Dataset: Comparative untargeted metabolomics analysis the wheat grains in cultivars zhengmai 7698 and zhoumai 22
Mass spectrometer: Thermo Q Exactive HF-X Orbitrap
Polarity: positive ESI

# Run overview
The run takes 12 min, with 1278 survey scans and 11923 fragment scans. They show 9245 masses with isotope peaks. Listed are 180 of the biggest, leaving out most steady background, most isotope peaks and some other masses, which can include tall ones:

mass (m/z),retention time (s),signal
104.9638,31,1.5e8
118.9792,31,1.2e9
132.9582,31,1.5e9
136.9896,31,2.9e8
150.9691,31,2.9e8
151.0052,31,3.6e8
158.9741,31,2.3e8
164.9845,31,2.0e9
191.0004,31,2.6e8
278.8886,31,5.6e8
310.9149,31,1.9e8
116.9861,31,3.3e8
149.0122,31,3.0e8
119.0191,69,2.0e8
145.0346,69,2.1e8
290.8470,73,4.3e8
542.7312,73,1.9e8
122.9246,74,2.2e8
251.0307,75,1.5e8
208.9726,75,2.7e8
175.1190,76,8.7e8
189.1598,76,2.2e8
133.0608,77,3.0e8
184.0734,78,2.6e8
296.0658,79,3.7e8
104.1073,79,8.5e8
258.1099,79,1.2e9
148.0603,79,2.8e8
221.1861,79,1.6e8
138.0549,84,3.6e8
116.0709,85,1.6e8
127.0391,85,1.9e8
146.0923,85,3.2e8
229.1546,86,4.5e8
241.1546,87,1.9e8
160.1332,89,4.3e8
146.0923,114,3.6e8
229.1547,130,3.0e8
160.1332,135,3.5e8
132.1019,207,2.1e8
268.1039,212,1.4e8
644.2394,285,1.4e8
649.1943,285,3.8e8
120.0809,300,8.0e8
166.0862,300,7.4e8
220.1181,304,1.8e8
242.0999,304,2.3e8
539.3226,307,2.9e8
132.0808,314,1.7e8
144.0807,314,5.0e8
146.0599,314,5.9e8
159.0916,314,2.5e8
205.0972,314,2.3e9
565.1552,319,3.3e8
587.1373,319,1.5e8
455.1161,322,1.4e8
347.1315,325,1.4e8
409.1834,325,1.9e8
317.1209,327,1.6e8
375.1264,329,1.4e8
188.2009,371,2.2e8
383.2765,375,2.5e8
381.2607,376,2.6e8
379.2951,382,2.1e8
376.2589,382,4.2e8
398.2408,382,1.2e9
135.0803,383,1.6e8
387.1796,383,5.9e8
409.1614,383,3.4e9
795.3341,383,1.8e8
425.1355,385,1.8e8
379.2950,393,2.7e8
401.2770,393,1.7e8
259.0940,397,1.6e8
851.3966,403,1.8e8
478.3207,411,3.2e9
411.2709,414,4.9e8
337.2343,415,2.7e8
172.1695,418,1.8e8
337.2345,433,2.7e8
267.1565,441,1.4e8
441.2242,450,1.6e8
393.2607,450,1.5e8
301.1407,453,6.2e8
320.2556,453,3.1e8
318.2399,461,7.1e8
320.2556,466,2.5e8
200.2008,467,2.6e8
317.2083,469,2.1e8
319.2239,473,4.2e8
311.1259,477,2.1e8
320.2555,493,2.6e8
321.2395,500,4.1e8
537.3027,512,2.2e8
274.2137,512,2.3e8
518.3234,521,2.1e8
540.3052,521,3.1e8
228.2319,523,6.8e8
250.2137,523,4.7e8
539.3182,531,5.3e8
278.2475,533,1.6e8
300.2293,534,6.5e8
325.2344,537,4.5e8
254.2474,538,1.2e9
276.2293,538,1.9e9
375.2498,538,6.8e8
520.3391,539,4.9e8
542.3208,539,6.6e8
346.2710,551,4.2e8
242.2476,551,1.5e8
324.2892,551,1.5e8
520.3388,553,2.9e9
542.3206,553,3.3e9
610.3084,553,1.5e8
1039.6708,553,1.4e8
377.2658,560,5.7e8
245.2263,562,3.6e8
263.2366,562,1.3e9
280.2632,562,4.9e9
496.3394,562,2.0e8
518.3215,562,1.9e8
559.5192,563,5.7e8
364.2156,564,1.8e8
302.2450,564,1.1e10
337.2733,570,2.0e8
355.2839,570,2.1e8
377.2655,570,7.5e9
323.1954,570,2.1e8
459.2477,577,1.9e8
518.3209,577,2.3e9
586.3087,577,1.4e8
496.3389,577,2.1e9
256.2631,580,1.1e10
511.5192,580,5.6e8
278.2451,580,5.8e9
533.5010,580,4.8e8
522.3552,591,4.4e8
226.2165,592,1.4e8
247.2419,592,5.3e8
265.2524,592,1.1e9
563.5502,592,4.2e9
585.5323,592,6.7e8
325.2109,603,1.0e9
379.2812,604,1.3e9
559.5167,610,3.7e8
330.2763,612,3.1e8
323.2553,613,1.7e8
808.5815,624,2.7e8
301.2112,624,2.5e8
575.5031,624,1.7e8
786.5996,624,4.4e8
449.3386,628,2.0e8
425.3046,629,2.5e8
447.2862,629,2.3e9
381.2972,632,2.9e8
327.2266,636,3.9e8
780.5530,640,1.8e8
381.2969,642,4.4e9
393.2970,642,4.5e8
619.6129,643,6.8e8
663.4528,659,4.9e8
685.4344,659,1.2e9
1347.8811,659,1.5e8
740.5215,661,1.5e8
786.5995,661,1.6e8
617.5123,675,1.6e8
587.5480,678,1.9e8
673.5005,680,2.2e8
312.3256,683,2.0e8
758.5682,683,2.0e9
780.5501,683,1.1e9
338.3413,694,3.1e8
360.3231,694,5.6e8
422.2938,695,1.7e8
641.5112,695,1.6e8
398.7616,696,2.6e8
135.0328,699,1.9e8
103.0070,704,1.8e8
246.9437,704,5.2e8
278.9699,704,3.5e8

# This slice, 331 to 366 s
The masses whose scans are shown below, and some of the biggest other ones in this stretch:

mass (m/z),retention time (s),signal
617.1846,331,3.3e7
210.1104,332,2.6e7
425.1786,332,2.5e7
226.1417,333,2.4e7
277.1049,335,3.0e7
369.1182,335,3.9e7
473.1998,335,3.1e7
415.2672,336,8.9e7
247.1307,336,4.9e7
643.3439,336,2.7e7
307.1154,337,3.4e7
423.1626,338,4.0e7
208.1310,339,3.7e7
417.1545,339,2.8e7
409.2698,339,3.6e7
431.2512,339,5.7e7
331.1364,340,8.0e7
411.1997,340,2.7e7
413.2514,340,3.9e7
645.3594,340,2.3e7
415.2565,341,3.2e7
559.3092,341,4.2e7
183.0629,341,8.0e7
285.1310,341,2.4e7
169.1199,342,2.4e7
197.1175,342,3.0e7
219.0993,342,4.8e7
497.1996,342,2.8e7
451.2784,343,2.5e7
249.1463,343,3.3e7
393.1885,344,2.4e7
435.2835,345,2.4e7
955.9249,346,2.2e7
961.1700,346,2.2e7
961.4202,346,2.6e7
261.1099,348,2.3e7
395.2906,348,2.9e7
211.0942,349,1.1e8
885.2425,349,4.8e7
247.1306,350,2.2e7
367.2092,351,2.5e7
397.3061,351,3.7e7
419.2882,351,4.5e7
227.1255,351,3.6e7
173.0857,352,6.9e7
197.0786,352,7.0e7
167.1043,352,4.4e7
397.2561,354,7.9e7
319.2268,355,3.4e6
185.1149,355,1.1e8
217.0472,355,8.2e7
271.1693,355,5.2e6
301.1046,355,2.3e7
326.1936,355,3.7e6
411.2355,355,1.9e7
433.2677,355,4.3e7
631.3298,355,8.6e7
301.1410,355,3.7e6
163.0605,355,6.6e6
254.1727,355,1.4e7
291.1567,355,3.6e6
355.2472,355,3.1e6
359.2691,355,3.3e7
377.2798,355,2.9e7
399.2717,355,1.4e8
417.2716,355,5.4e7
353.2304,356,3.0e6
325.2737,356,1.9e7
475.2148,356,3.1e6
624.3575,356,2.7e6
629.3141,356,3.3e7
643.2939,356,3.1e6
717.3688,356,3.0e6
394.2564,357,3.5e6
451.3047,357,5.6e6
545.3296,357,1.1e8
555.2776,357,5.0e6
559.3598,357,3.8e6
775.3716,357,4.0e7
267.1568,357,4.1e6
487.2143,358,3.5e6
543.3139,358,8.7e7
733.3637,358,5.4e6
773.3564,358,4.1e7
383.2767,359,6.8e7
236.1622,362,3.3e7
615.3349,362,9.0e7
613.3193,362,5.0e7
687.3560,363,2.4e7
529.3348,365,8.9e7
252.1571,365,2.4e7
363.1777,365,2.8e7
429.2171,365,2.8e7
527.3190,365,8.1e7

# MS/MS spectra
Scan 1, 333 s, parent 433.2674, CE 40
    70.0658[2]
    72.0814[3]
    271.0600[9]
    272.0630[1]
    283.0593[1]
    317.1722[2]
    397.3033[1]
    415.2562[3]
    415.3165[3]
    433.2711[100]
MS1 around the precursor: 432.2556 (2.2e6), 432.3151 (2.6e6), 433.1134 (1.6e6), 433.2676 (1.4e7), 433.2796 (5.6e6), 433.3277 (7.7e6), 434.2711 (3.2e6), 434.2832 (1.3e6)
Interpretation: By mass alone: 72.0814 C4H10N+, 70.0658 C4H8N+. Commonly read as 70.0658 (proline immonium), though other structures fit. The spectrum may be mixed.

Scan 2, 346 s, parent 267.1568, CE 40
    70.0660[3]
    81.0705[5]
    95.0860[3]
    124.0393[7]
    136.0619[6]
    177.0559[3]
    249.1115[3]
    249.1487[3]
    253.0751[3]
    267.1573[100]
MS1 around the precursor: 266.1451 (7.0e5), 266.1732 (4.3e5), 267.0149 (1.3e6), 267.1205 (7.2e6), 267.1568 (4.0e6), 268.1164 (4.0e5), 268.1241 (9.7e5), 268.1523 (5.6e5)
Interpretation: By mass alone: 95.0860 C7H11+, 81.0705 C6H9+, 70.0660 C4H8N+. Commonly read as 70.0660 (proline immonium), though other structures fit. The spectrum may be mixed.

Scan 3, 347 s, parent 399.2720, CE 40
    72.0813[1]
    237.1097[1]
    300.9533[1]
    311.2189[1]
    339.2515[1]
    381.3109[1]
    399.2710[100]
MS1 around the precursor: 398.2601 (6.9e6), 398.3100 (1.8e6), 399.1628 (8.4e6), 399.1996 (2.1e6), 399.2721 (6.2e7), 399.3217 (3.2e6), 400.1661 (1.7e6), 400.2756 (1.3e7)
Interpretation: Tentative composition C20H40NaO6+. A better scan would help confirm this.

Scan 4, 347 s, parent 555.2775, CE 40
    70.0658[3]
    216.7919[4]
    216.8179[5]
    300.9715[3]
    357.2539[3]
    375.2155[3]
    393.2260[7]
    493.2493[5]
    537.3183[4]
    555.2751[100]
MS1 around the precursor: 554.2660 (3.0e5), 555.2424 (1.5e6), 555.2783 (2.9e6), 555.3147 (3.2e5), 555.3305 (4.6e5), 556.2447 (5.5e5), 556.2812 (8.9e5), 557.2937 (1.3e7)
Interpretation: Precursor loses C6H10O5 to 393.2260, C6H12O6 to 375.2155. By mass alone: 70.0658 C4H8N+. Commonly read as 70.0658 (proline immonium), though other structures fit.

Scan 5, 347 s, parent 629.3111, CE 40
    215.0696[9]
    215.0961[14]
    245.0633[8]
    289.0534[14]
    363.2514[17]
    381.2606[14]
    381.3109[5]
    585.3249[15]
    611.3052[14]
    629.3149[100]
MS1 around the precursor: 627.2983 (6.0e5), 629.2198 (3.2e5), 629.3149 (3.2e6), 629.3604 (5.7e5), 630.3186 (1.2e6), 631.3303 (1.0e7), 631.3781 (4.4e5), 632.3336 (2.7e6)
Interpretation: Precursor loses CO2 to 585.3249.

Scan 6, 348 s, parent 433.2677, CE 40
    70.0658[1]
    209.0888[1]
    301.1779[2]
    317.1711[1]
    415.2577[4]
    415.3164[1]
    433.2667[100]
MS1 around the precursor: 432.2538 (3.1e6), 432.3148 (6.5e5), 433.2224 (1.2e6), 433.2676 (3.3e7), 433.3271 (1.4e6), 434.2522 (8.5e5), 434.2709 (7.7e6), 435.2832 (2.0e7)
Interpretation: Tentative composition C22H38N2NaO5+. Another ion of the same compound would help confirm this.
Fragment ions:
m/z 70.0658 C4H8N+
m/z 415.2577 C22H36N2NaO4+
m/z 433.2667 C22H38N2NaO5+ (precursor)

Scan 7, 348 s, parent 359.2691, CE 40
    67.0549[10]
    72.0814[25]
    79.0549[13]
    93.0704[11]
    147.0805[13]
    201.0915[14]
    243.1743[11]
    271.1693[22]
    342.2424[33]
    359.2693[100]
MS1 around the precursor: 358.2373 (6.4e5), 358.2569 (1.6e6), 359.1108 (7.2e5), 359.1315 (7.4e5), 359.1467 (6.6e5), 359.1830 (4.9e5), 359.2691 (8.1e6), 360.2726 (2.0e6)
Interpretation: Tentative composition C22H35N2O2+.
Fragment ions:
m/z 67.0549 C5H7+
m/z 72.0814 C4H10N+
m/z 79.0549 C6H7+
m/z 93.0704 C7H9+
m/z 147.0805 C10H11O+
m/z 201.0915 C13H13O2+
m/z 243.1743 C17H23O+
m/z 271.1693 C18H23O2+
m/z 342.2424 C22H32NO2+
m/z 359.2693 C22H35N2O2+ (precursor)

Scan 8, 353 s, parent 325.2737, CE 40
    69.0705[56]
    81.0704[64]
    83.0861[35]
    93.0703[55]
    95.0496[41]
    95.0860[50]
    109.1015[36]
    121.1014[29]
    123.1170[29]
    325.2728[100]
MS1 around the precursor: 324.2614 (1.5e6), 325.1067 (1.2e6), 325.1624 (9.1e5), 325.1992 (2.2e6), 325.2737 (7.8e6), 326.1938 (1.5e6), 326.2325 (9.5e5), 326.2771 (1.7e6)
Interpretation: The ion is C20H37O3+.
Fragment ions:
m/z 69.0705 C5H9+
m/z 81.0704 C6H9+
m/z 83.0861 C6H11+
m/z 93.0703 C7H9+
m/z 95.0496 C6H7O+
m/z 95.0860 C7H11+
m/z 109.1015 C8H13+
m/z 121.1014 C9H13+
m/z 123.1170 C9H15+
m/z 325.2728 C20H37O3+ (precursor)

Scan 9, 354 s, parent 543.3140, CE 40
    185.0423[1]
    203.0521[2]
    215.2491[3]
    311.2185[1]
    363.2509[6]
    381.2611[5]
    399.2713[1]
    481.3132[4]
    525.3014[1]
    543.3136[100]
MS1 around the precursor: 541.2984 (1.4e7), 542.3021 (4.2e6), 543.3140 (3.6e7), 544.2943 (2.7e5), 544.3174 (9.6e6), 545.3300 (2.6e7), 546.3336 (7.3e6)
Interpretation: Likely formula C26H48O10 ([M+Na]+, ion C26H48NaO10+).
Fragment ions:
m/z 185.0423 C6H10NaO5+
m/z 363.2509 C20H36NaO4+
m/z 381.2611 C20H38NaO5+
m/z 399.2713 C20H40NaO6+
m/z 481.3132 C25H46NaO7+
m/z 543.3136 C26H48NaO10+ (precursor)

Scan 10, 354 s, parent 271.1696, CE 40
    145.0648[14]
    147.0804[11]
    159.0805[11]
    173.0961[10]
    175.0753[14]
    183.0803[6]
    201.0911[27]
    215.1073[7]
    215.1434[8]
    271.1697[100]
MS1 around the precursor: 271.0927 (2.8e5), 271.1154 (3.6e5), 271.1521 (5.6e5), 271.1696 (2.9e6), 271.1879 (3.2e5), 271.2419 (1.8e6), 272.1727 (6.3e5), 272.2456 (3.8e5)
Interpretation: The ion is C18H23O2+.
Fragment ions:
m/z 145.0648 C10H9O+
m/z 147.0804 C10H11O+
m/z 159.0805 C11H11O+
m/z 173.0961 C12H13O+
m/z 175.0753 C11H11O2+
m/z 183.0803 C13H11O+
m/z 201.0911 C13H13O2+
m/z 215.1073 C14H15O2+
m/z 215.1434 C15H19O+
m/z 271.1697 C18H23O2+ (precursor)

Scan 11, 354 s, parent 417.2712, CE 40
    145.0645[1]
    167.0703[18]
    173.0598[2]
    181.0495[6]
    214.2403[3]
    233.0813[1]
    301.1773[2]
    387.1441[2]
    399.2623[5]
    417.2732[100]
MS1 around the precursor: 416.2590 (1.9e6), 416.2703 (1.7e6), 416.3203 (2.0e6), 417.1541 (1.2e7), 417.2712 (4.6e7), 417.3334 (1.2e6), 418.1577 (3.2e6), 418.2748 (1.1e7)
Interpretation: The ion is C22H38N2NaO4+. Another ion of the same compound would help confirm this.
Fragment ions:
m/z 145.0645 C10H9O+
m/z 167.0703 C9H11O3+
m/z 173.0598 C11H9O2+
m/z 181.0495 C9H9O4+
m/z 301.1773 C17H26NaO3+
m/z 399.2623 C22H36N2NaO3+
m/z 417.2732 C22H38N2NaO4+ (precursor)

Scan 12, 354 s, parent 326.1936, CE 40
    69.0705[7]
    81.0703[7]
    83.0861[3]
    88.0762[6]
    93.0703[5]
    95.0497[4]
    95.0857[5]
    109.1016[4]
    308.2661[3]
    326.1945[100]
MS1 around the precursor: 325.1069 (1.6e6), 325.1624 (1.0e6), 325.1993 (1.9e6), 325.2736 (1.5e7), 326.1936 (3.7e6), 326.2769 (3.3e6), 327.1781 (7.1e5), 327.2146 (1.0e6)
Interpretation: The ion is C15H29NNaO5+. Another ion of the same compound would help confirm this.
Fragment ions:
m/z 69.0705 C5H9+
m/z 81.0703 C6H9+
m/z 83.0861 C6H11+
m/z 88.0762 C4H10NO+
m/z 93.0703 C7H9+
m/z 95.0497 C6H7O+
m/z 95.0857 C7H11+
m/z 109.1016 C8H13+
m/z 326.1945 C15H29NNaO5+ (precursor)

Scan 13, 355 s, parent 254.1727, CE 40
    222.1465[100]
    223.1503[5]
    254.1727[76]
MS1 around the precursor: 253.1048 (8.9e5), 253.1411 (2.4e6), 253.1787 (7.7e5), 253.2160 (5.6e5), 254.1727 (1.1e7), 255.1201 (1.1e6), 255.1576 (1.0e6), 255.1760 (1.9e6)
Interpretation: The ion is C12H25NNaO3+. Another ion of the same compound would help confirm this.
Fragment ions:
m/z 222.1465 C11H21NNaO2+
m/z 254.1727 C12H25NNaO3+ (precursor)

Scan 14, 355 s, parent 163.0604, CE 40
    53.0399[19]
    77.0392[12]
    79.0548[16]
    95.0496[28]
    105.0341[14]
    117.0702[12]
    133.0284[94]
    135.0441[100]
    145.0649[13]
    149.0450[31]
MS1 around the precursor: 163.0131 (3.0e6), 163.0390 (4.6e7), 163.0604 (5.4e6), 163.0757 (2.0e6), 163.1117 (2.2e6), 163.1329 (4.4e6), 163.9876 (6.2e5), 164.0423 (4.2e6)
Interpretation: The ion is C6H11O5+. Possibly formed in the source. The spectrum may be mixed.

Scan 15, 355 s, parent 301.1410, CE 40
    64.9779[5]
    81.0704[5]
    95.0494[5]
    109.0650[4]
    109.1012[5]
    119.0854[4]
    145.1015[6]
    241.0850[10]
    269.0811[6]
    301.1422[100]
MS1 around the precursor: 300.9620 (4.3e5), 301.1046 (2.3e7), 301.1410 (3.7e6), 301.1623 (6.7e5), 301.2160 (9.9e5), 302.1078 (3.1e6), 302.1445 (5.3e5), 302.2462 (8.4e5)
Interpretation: Tentative composition C16H22NaO4+. The spectrum may be mixed.
Fragment ions:
m/z 81.0704 C6H9+
m/z 95.0494 C6H7O+
m/z 109.0650 C7H9O+
m/z 109.1012 C8H13+
m/z 119.0854 C9H11+
m/z 145.1015 C11H13+
m/z 241.0850 C13H14NaO3+
m/z 301.1422 C16H22NaO4+ (precursor)

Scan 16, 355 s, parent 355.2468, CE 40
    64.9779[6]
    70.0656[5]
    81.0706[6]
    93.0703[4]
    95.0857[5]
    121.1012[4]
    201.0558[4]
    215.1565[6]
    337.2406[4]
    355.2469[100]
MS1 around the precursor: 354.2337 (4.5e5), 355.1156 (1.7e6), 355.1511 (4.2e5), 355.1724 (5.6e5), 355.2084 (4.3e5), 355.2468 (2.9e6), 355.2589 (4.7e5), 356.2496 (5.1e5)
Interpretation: By mass alone: 121.1012 C9H13+, 95.0857 C7H11+, 93.0703 C7H9+, 81.0706 C6H9+, 70.0656 C4H8N+. Commonly read as 70.0656 (proline immonium), though other structures fit. The spectrum may be mixed.

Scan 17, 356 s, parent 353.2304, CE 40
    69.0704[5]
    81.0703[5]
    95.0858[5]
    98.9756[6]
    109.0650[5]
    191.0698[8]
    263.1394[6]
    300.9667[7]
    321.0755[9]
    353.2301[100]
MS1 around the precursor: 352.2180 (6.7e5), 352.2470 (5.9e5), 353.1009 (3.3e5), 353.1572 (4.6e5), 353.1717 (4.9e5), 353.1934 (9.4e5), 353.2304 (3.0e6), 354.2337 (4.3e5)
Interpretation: By mass alone: 109.0650 C7H9O+, 95.0858 C7H11+, 81.0703 C6H9+, 69.0704 C5H9+.

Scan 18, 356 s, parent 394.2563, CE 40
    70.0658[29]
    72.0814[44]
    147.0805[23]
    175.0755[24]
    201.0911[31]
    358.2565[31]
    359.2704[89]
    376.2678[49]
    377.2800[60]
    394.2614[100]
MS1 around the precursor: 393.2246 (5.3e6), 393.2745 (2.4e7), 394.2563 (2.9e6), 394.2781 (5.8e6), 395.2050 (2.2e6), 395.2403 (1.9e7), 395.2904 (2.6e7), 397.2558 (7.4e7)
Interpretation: By mass alone: 72.0814 C4H10N+, 70.0658 C4H8N+. Commonly read as 70.0658 (proline immonium), though other structures fit. The spectrum may be mixed.

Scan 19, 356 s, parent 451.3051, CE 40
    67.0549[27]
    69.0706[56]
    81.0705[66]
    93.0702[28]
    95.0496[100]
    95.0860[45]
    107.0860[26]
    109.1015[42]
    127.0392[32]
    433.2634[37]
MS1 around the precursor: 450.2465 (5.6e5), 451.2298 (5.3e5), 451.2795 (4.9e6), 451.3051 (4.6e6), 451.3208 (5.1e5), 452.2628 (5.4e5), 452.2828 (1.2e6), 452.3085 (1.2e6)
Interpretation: Ranked ion formulas (unconfirmed): C26H43O6+ 0.75. Top candidate: [M+H]+ of C26H42O6. If C26H43O6+: assigned ions: 127.0392 C6H7O3+, 109.1015 C8H13+, 107.0860 C8H11+, 95.0860 C7H11+, 95.0496 C6H7O+, 93.0702 C7H9+, 81.0705 C6H9+, 69.0706 C5H9+, 67.0549 C5H7+. The spectrum may be mixed.

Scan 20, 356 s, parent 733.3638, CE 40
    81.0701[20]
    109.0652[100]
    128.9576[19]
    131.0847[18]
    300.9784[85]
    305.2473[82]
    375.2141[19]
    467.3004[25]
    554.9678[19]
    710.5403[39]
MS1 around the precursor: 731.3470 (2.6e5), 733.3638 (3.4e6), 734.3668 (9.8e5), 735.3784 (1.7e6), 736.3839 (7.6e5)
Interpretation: By mass alone: 109.0652 C7H9O+, 81.0701 C6H9+.

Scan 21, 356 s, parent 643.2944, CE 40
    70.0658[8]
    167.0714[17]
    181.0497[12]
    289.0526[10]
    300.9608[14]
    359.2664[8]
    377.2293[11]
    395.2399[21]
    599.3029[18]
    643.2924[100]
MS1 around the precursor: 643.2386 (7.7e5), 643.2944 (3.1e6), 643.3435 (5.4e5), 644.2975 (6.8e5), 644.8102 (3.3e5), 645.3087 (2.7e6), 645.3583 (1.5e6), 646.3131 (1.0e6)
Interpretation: By mass alone: 167.0714 C9H11O3+, 70.0658 C4H8N+. Commonly read as 70.0658 (proline immonium), though other structures fit.

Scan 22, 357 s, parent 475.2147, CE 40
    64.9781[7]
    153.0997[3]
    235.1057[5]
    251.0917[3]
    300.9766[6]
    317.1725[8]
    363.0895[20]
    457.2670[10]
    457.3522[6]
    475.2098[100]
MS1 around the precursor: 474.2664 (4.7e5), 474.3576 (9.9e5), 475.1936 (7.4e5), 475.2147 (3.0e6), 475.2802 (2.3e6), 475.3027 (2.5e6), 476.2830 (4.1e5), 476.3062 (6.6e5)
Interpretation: No annotation. The spectrum may be mixed.

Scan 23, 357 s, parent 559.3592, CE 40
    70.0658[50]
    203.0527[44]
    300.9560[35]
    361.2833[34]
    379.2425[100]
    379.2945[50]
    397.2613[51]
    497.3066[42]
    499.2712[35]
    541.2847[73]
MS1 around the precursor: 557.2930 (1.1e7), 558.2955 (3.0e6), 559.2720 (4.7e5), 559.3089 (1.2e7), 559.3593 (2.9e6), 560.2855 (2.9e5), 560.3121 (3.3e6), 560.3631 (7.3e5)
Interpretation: By mass alone: 70.0658 C4H8N+. Commonly read as 70.0658 (proline immonium), though other structures fit. The spectrum may be mixed.

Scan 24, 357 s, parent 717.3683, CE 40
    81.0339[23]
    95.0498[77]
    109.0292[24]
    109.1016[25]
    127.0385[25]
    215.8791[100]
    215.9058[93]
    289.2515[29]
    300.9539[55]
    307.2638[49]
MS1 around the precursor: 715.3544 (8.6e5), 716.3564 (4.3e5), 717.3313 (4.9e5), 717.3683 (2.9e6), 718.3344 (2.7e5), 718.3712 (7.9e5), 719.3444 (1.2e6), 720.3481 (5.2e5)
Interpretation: By mass alone: 109.1016 C8H13+, 109.0292 C6H5O2+, 95.0498 C6H7O+, 81.0339 C5H5O+.

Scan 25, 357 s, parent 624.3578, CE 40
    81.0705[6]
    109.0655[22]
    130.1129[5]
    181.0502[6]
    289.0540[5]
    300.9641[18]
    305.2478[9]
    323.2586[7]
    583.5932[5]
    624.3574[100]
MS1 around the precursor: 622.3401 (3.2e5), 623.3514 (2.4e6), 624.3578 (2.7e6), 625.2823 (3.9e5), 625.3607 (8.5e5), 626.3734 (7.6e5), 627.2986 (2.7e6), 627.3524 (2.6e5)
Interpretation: Tentative composition C29H54NO13+. Another ion of the same compound would help confirm this.
Fragment ions:
m/z 81.0705 C6H9+
m/z 109.0655 C7H9O+
m/z 181.0502 C9H9O4+
m/z 305.2478 C20H33O2+
m/z 323.2586 C20H35O3+
m/z 624.3574 C29H54NO13+ (precursor)

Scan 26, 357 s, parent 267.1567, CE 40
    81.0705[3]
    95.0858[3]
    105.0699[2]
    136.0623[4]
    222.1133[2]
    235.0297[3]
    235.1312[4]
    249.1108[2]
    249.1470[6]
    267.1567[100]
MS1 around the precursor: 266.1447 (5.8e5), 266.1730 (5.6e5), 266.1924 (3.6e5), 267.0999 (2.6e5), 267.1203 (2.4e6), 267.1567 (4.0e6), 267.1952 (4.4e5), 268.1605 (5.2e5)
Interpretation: Tentative composition C13H24NaO4+. Another ion of the same compound would help confirm this.
Fragment ions:
m/z 81.0705 C6H9+
m/z 95.0858 C7H11+
m/z 105.0699 C8H9+
m/z 235.1312 C12H20NaO3+
m/z 249.1470 C13H22NaO3+
m/z 267.1567 C13H24NaO4+ (precursor)

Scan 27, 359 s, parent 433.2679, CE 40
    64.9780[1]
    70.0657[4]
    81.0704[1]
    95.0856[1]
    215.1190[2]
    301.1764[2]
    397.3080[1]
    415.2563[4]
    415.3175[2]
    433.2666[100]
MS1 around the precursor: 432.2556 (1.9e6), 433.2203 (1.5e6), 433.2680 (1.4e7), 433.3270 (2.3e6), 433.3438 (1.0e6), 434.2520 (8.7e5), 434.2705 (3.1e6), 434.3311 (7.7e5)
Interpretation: Ranked ion formulas (unconfirmed): C22H38N2NaO5+ 0.53. Top candidate: [M+Na]+ of C22H38N2O5. If C22H38N2NaO5+: peaks explained: 415.2563 C22H36N2NaO4+, 301.1764 C14H25N2O5+, 215.1190 C13H15N2O+, 95.0856 C7H11+, 81.0704 C6H9+, 70.0657 C4H8N+.

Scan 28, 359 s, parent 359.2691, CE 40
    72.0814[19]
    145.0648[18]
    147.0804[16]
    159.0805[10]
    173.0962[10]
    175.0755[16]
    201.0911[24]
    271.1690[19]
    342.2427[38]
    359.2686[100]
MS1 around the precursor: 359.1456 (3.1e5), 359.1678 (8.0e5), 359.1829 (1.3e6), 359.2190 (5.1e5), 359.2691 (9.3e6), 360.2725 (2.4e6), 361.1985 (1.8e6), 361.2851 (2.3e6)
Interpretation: Tentative composition C22H35N2O2+.
Fragment ions:
m/z 72.0814 C4H10N+
m/z 145.0648 C10H9O+
m/z 147.0804 C10H11O+
m/z 159.0805 C11H11O+
m/z 173.0962 C12H13O+
m/z 175.0755 C11H11O2+
m/z 201.0911 C13H13O2+
m/z 271.1690 C18H23O2+
m/z 342.2427 C22H32NO2+
m/z 359.2686 C22H35N2O2+ (precursor)

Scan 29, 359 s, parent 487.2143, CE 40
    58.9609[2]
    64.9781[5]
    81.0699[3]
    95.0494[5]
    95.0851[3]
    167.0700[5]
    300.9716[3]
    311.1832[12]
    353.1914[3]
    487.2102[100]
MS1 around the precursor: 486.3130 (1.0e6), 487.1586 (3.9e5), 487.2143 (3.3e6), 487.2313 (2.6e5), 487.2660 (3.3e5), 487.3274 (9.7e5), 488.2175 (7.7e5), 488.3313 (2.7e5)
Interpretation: Precursor loses C6H8O6 to 311.1832. By mass alone: 95.0851 C7H11+, 95.0494 C6H7O+, 81.0699 C6H9+.

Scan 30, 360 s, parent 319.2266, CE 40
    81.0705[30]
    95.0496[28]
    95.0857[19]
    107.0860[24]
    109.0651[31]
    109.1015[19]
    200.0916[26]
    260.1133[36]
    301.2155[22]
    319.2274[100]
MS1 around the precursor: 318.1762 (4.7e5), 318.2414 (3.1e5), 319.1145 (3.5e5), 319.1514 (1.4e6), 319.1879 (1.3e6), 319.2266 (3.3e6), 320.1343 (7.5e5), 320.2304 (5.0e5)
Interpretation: The ion is C20H31O3+.
Fragment ions:
m/z 81.0705 C6H9+
m/z 95.0496 C6H7O+
m/z 95.0857 C7H11+
m/z 107.0860 C8H11+
m/z 109.0651 C7H9O+
m/z 109.1015 C8H13+
m/z 319.2274 C20H31O3+ (precursor)

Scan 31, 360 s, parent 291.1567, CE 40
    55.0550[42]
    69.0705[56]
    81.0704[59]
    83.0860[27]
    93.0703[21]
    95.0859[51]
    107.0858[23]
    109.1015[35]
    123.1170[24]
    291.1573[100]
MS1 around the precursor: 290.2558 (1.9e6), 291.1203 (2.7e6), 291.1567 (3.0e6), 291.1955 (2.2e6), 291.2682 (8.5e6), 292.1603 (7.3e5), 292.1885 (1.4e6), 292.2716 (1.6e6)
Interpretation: Likely formula C15H24O4 ([M+Na]+, ion C15H24NaO4+).
Fragment ions:
m/z 55.0550 C4H7+
m/z 69.0705 C5H9+
m/z 81.0704 C6H9+
m/z 83.0860 C6H11+
m/z 93.0703 C7H9+
m/z 95.0859 C7H11+
m/z 107.0858 C8H11+
m/z 109.1015 C8H13+
m/z 123.1170 C9H15+
m/z 291.1573 C15H24NaO4+ (precursor)

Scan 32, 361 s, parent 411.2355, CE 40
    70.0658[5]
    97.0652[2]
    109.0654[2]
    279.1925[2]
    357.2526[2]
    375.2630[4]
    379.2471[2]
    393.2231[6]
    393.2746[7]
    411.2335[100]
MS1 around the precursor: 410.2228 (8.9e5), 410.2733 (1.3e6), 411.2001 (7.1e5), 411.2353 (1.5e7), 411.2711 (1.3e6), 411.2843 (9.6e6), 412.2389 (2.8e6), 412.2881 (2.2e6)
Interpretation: By mass alone: 109.0654 C7H9O+, 97.0652 C6H9O+, 70.0658 C4H8N+. Commonly read as 70.0658 (proline immonium), though other structures fit.

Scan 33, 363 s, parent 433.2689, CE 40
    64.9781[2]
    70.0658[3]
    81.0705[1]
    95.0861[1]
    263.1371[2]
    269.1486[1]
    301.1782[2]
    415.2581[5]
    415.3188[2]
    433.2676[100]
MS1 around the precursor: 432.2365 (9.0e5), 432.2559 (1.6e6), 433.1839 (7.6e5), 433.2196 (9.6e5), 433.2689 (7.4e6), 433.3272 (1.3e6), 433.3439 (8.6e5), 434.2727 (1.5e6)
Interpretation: Precursor loses H2O to 415.2581. By mass alone: 95.0861 C7H11+, 81.0705 C6H9+, 70.0658 C4H8N+. Commonly read as 70.0658 (proline immonium), though other structures fit.

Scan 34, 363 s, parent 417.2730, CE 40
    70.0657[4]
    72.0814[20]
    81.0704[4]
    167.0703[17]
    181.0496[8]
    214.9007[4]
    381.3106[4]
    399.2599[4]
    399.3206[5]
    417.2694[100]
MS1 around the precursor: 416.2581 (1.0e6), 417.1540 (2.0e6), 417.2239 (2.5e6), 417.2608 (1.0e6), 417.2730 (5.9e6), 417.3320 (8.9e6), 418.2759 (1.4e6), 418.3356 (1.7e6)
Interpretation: By mass alone: 81.0704 C6H9+, 72.0814 C4H10N+, 70.0657 C4H8N+. Commonly read as 70.0657 (proline immonium), though other structures fit. The spectrum may be mixed.

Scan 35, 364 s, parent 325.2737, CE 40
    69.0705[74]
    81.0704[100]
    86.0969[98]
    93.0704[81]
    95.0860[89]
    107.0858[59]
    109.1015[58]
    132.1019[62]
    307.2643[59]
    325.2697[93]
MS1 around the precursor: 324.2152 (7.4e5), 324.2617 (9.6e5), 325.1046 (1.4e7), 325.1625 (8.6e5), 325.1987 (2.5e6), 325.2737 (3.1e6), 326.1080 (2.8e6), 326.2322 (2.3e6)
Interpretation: Precursor loses H2O to 307.2643. By mass alone: 109.1015 C8H13+, 107.0858 C8H11+, 95.0860 C7H11+, 93.0704 C7H9+, 86.0969 C5H12N+, 81.0704 C6H9+, 69.0705 C5H9+. Commonly read as 86.0969 (leucine or isoleucine immonium), though other structures fit. The spectrum may be mixed.

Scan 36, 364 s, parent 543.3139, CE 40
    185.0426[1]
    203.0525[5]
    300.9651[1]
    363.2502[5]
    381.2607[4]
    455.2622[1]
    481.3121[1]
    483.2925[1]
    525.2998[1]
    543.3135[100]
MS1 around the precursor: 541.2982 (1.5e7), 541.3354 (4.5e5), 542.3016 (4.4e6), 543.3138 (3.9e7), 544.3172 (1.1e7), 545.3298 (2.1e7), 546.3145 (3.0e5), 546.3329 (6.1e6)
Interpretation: Likely formula C26H48O10 ([M+Na]+, ion C26H48NaO10+).
Fragment ions:
m/z 185.0426 C6H10NaO5+
m/z 203.0525 C6H12NaO6+
m/z 363.2502 C20H36NaO4+
m/z 381.2607 C20H38NaO5+
m/z 455.2622 C22H40NaO8+
m/z 483.2925 C24H44NaO8+
m/z 543.3135 C26H48NaO10+ (precursor)

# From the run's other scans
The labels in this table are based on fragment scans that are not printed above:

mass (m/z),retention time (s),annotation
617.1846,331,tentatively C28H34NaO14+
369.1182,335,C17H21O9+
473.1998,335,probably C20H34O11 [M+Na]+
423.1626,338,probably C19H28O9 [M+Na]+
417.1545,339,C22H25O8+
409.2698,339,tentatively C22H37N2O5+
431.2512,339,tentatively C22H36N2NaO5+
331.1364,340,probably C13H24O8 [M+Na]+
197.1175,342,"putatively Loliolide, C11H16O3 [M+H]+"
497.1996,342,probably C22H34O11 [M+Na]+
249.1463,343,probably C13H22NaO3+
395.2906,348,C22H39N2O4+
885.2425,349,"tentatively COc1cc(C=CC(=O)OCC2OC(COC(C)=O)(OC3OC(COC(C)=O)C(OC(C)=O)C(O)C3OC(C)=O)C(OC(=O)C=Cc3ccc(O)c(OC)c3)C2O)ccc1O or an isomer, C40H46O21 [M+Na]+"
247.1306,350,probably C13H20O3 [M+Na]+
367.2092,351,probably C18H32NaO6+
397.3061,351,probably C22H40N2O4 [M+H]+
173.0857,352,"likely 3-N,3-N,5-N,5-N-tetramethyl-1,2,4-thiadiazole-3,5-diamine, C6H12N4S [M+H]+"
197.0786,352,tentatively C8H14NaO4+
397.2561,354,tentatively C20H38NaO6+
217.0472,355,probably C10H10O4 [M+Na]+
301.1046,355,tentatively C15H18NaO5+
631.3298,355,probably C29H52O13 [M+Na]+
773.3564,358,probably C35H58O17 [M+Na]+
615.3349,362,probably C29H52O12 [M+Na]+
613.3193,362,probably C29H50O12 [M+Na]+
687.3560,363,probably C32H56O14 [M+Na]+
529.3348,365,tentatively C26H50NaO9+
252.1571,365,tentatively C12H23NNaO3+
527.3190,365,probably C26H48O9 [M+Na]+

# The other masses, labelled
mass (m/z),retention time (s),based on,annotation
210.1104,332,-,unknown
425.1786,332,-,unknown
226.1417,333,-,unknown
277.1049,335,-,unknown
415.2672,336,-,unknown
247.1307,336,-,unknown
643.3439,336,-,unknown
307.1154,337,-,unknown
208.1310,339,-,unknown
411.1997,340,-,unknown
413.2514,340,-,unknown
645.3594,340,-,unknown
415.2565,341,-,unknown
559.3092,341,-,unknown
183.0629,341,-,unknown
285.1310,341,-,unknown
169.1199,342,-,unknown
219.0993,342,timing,probably [M+Na]+ of the molecule that gives 197.1175 (putatively Loliolide)
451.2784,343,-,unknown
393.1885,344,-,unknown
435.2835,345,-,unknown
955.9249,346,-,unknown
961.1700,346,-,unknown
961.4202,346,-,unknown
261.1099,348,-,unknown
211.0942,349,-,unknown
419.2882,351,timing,probably [M+Na]+ of the molecule that gives 397.3061 (C22H40N2O4)
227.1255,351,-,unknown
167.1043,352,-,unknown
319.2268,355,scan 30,C20H31O3+
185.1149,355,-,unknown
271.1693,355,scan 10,C18H23O2+
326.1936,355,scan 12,probably C15H29NNaO5+
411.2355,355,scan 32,unknown
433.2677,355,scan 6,tentatively C22H38N2NaO5+
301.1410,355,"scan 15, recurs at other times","tentatively C16H22NaO4+ (the spectrum may be mixed) (perhaps background, or a peak's tail)"
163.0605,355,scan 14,probably C6H11O5+ (the spectrum may be mixed)
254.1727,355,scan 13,probably C12H25NNaO3+
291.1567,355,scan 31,probably C15H24O4 [M+Na]+
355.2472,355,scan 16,unknown
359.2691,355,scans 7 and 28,tentatively C22H35N2O2+
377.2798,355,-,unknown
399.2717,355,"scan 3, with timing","C20H40NaO6+, probably an in-source fragment of the molecule that gives 543.3139 (C26H48O10)"
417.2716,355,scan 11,probably C22H38N2NaO4+
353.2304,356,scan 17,unknown
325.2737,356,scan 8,C20H37O3+
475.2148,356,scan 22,unknown
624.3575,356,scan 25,tentatively C29H54NO13+
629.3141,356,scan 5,unknown
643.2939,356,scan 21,unknown
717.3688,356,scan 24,unknown
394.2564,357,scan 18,unknown
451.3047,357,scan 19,unknown
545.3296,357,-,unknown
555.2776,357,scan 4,unknown
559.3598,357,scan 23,unknown
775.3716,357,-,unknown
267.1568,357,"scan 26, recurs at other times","tentatively C13H24NaO4+ (perhaps background, or a peak's tail)"
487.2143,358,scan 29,unknown
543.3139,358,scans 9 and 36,probably C26H48O10 [M+Na]+
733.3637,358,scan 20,unknown
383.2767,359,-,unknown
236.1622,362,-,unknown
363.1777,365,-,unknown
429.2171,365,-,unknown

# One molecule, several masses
- At 342 s, 2 masses probably come from one molecule, putatively Loliolide (C11H16O3): 197.1175 [M+H]+ and 219.0993 [M+Na]+.
- At 351 s, 2 masses probably come from one molecule, C22H40N2O4: 397.3061 [M+H]+ and 419.2882 [M+Na]+.
- At 358 s, 2 masses probably come from one molecule, C26H48O10: 543.3139 [M+Na]+ and 399.2717 fragment.